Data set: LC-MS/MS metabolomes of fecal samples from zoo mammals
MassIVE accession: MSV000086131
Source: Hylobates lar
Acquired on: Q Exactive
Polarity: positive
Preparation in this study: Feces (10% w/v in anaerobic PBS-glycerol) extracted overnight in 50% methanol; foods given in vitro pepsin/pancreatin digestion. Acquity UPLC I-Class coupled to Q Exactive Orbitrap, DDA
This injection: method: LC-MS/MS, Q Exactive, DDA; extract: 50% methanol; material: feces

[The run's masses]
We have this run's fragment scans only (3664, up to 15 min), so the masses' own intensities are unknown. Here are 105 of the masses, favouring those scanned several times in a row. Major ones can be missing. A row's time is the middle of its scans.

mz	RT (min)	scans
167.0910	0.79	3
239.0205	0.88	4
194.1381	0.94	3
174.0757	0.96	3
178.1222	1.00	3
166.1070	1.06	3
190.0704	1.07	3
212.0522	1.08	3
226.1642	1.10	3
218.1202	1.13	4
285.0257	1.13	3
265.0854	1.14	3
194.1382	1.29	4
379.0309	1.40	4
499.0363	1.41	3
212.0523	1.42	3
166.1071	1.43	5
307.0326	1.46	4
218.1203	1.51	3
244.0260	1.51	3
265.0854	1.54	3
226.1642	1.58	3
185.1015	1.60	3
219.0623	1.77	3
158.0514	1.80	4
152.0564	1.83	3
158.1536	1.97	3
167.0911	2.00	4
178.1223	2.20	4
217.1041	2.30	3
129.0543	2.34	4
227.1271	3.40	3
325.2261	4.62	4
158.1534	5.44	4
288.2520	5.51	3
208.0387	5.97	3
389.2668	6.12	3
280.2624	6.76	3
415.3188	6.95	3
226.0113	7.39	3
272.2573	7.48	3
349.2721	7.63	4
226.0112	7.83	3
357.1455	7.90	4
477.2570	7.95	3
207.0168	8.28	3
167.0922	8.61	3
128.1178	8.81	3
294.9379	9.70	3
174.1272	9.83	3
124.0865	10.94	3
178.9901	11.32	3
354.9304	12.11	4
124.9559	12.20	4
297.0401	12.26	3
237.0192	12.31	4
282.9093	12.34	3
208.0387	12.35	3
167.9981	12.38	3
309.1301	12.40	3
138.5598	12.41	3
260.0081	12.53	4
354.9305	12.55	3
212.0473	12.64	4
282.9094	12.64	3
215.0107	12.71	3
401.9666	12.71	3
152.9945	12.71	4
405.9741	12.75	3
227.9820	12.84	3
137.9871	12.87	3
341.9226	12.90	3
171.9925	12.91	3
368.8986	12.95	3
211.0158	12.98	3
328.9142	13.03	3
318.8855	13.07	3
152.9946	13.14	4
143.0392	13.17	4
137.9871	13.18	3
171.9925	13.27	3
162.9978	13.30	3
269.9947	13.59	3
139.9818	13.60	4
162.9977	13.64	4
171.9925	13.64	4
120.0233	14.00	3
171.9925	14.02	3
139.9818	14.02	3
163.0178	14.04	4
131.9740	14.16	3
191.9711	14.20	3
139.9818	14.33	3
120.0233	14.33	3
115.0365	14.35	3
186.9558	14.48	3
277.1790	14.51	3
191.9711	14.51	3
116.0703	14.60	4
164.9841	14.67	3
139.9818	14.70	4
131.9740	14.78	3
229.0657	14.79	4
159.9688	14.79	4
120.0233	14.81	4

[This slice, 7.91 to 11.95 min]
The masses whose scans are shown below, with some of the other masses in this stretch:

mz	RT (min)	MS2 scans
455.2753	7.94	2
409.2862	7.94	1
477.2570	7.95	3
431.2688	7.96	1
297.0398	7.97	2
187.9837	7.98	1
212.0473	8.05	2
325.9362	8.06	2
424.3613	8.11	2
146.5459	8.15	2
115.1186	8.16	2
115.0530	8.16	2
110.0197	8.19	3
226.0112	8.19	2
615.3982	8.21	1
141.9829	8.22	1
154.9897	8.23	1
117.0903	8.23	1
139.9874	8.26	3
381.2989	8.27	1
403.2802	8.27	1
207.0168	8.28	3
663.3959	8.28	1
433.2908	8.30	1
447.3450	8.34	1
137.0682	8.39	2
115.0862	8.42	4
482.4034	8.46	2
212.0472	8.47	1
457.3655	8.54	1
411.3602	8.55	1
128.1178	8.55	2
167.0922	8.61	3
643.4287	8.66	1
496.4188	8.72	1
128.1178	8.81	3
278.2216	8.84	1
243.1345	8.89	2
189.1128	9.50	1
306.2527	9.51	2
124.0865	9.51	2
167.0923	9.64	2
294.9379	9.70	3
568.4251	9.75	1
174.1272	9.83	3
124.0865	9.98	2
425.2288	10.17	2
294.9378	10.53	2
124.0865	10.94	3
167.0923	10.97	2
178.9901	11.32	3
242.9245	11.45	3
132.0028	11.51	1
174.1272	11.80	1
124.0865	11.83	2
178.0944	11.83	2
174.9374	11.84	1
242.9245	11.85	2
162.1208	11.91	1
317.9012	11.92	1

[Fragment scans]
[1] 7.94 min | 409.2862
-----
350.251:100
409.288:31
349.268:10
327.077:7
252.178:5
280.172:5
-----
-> Losses from the precursor: C2H4O2 to 349.268. Tentative formulas, best first: C23H41N2O2S+ 0.37. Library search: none.

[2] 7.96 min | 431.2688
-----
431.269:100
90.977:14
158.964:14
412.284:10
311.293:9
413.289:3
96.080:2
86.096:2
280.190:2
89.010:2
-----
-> Low-mass fragments fit 96.080 C6H10N+, 86.096 C5H12N+. No confident formula. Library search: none.

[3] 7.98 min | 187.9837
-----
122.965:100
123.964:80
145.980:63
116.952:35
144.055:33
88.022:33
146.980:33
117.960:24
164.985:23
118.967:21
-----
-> Likely inorganic or metal-containing ion. Confidence 0.80.

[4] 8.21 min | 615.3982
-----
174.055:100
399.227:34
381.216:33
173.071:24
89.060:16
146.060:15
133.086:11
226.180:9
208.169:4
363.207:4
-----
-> Tentative formulas, best first: C35H55N2O7+ 0.61. If C35H55N2O7+: assigned product ions: 399.227 C23H31N2O4+, 381.216 C23H29N2O3+, 226.180 C13H24NO2+, 208.169 C13H22NO+, 174.055 C10H8NO2+, 173.071 C10H9N2O+, 146.060 C9H8NO+. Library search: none.

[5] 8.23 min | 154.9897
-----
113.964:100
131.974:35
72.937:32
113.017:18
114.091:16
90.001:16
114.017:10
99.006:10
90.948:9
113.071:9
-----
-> Reads as iron adduct ion (FeC4H7N2O+). Confidence 0.91.

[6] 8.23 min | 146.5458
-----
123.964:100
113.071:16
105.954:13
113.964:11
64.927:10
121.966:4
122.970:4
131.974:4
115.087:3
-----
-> Likely inorganic or metal-containing ion. Confidence 0.80.

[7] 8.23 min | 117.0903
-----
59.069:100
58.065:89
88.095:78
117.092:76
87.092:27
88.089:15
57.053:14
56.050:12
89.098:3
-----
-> Low-mass fragments fit 87.092 C4H11N2+, 58.065 C3H8N+, 56.050 C3H6N+. No confident formula. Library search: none.

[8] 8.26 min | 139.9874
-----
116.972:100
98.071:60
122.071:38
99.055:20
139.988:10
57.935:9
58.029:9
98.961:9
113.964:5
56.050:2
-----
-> Likely inorganic or metal-containing ion. This scan alone may not settle the call. Confidence 0.78.

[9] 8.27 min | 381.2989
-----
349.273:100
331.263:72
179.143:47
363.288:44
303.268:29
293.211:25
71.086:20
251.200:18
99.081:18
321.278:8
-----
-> The ion is C23H41O4+. Confidence 0.99.
Fragment ions:
  71.086 C5H11+
  99.081 C6H11O+
  179.143 C12H19O+
  251.200 C16H27O2+ (loss of C7H14O2)
  293.211 C18H29O3+ (loss of C5H12O)
  303.268 C21H35O+ (loss of C2H6O3)
  321.278 C21H37O2+ (loss of C2H4O2)
  331.263 C22H35O2+
  349.273 C22H37O3+ (loss of CH4O)
  363.288 C23H39O3+ (loss of H2O)

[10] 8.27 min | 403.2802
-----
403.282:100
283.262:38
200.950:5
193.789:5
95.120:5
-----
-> Likely formula C23H40O4 ([M+Na]+, ion C23H40NaO4+). Another ion of the same compound would help confirm this. Confidence 0.77.
Fragment ions:
  283.262 C18H35O2+ (loss of C5H5NaO2)
  403.282 C23H40NaO4+ precursor

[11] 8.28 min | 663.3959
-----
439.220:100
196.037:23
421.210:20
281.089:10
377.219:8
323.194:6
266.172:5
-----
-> Tentative formulas, best first: C37H56N2NaO7+ 0.22. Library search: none.

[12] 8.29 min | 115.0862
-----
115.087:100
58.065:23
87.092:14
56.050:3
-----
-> Tentatively 1,3-Dimethyl-2-imidazolidinone, CN1CCN(C)C1=O (C5H10N2O, [M+H]+). Confidence 0.68.
Fragment ions:
  56.050 C3H6N+ (loss of C2H5NO)
  58.065 C3H8N+ (loss of C2H3NO)
  87.092 C4H11N2+ (loss of CO)
  115.087 C5H11N2O+ precursor
Possible structures for C5H10N2O [M+H]+ (probability):
  1,3-Dimethyl-2-imidazolidinone, CN1CCN(C)C1=O (0.68)
  1-methylpiperazin-2-one, CN1CCNCC1=O (0.07)
  none of these (0.25)

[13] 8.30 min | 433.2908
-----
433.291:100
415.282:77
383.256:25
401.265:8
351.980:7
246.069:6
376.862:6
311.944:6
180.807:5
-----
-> Best ion formula, uncertain: C24H42NaO5+. Confidence 0.80.
Fragment ions:
  401.265 C23H38NaO4+ (loss of CH4O)
  415.282 C24H40NaO4+ (loss of H2O)
  433.291 C24H42NaO5+ precursor
Possible structures for C24H42O5 [M+Na]+ (probability):
  CCCCCC(C)(O)C=CC1C(O)CC(O)C1CC=CCCCCCC(=O)OC (0.17)
  none of these (0.83)

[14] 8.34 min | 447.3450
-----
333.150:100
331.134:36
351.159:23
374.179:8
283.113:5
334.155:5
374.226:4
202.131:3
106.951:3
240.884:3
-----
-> Best ion formula, uncertain: C28H47O4+. Some main peaks are unassigned, so the spectrum may be mixed.

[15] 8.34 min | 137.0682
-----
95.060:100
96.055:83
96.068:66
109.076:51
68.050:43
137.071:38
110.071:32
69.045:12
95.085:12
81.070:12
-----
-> Tentatively 1,3-Dimethyl-2-imidazolidinone, CN1CCN(C)C1=O (C5H10N2O, [M+Na]+). Another ion of the same compound would help confirm this. Confidence 0.63.
Fragment ions:
  68.050 C4H6N+ (loss of CH4NNaO)
  69.045 C3H5N2+ (loss of C2H5NaO)
  95.060 C5H7N2+

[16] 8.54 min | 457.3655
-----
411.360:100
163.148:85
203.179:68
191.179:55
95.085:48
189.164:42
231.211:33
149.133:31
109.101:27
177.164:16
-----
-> Likely formula C30H48O3 ([M+H]+, ion C30H49O3+). Confidence 0.94. Class: Prenol lipids.
Fragment ions:
  95.085 C7H11+
  109.101 C8H13+
  149.133 C11H17+
  163.148 C12H19+
  177.164 C13H21+
  189.164 C14H21+
  191.179 C14H23+
  203.179 C15H23+
  231.211 C17H27+

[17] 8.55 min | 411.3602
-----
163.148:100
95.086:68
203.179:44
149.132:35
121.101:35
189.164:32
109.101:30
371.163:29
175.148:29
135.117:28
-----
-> The ion is C29H47O+. Confidence 1.00. Class: Prenol lipids.
Fragment ions:
  95.086 C7H11+
  109.101 C8H13+
  121.101 C9H13+
  135.117 C10H15+
  149.132 C11H17+
  163.148 C12H19+
  175.148 C13H19+
  189.164 C14H21+
  203.179 C15H23+

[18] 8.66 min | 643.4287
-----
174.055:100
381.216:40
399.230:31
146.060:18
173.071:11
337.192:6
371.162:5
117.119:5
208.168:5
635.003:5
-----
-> Best ion formula, uncertain: C37H59N2O7+. Confidence 0.70.
Fragment ions:
  146.060 C9H8NO+
  173.071 C10H9N2O+
  174.055 C10H8NO2+
  381.216 C23H29N2O3+

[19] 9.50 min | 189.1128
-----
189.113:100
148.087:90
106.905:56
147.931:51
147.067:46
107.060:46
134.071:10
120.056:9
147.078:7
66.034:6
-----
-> The ion is C10H13N4+. This scan alone may not settle the call. Confidence 0.96.
Fragment ions:
  66.034 C4H4N+ (loss of C6H9N3)
  107.060 C6H7N2+ (loss of C4H6N2)
  120.056 C6H6N3+ (loss of C4H7N)
  134.071 C7H8N3+ (loss of C3H5N)
  147.067 C7H7N4+ (loss of C3H6)
  148.087 C8H10N3+ (loss of C2H3N)
  189.113 C10H13N4+ precursor

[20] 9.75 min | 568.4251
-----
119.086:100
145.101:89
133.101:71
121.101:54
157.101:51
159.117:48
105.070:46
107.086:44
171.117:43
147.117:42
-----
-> Low-mass fragments fit 171.117 C13H15+, 159.117 C12H15+, 157.101 C12H13+, 147.117 C11H15+, 145.101 C11H13+, 133.101 C10H13+, 121.101 C9H13+, 119.086 C9H11+, 107.086 C8H11+, 105.070 C8H9+. Tentative formulas, best first: C36H59NO2P+ 0.14. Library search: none.

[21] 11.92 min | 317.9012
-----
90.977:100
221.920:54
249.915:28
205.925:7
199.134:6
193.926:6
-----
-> Likely inorganic or metal-containing ion. Confidence 0.80.

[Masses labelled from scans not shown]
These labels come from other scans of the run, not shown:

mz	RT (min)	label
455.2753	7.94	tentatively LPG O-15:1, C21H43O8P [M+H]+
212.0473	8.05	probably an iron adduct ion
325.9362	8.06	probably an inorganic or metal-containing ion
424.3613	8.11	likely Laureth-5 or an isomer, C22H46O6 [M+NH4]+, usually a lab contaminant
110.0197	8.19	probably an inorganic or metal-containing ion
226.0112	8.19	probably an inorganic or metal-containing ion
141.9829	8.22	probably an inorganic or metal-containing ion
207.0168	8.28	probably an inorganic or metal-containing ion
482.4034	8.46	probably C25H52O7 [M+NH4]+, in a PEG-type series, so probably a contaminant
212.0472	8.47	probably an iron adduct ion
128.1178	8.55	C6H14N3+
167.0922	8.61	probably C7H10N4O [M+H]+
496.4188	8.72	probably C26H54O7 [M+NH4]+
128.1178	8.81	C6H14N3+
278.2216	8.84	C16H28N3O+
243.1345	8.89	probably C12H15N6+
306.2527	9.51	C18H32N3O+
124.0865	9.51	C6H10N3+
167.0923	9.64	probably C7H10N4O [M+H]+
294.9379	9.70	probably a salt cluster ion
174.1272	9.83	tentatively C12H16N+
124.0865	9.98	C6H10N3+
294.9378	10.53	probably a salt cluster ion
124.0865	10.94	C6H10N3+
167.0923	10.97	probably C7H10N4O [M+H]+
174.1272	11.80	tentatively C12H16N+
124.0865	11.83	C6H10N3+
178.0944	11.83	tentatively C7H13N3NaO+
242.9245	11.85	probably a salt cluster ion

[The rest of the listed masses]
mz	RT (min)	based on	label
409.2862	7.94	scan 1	unknown
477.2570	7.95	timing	probably [M+Na]+ of the molecule that gives 455.2753 (tentatively LPG O-15:1)
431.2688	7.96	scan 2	unknown
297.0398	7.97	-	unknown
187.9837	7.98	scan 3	probably an inorganic or metal-containing ion
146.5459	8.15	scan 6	probably an inorganic or metal-containing ion
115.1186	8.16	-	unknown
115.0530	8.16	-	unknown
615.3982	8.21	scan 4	unknown
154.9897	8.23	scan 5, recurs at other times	probably an iron adduct ion (perhaps background, or a peak's tail)
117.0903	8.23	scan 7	unknown
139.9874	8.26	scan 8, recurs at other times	probably an inorganic or metal-containing ion (perhaps background, or a peak's tail)
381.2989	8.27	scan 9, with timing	probably [M+H]+ of the molecule that gives 403.2802 (C23H40O4)
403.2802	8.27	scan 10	probably C23H40O4 [M+Na]+
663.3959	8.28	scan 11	unknown
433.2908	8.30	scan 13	tentatively C24H42NaO5+
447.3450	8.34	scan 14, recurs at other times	tentatively C28H47O4+ (the spectrum may be mixed) (perhaps background, or a peak's tail)
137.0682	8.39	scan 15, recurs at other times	tentatively 1,3-Dimethyl-2-imidazolidinone, C5H10N2O [M+Na]+ (perhaps background, or a peak's tail)
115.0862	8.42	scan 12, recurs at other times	tentatively 1,3-Dimethyl-2-imidazolidinone, C5H10N2O [M+H]+ (perhaps background, or a peak's tail)
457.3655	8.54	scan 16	probably C30H48O3 [M+H]+
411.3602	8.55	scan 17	C29H47O+
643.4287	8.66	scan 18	tentatively C37H59N2O7+
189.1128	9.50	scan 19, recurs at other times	probably C10H13N4+ (perhaps background, or a peak's tail)
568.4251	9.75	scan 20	unknown
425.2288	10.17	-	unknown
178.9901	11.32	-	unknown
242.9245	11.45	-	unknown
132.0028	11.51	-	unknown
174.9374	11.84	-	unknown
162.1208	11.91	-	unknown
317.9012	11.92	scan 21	probably an inorganic or metal-containing ion

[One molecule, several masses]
- At 7.94 min, 2 masses probably come from one molecule, tentatively LPG O-15:1 (C21H43O8P): 455.2753 [M+H]+ and 477.2570 [M+Na]+.
- At 8.27 min, 2 masses probably come from one molecule, C23H40O4: 403.2802 [M+Na]+ and 381.2989 [M+H]+.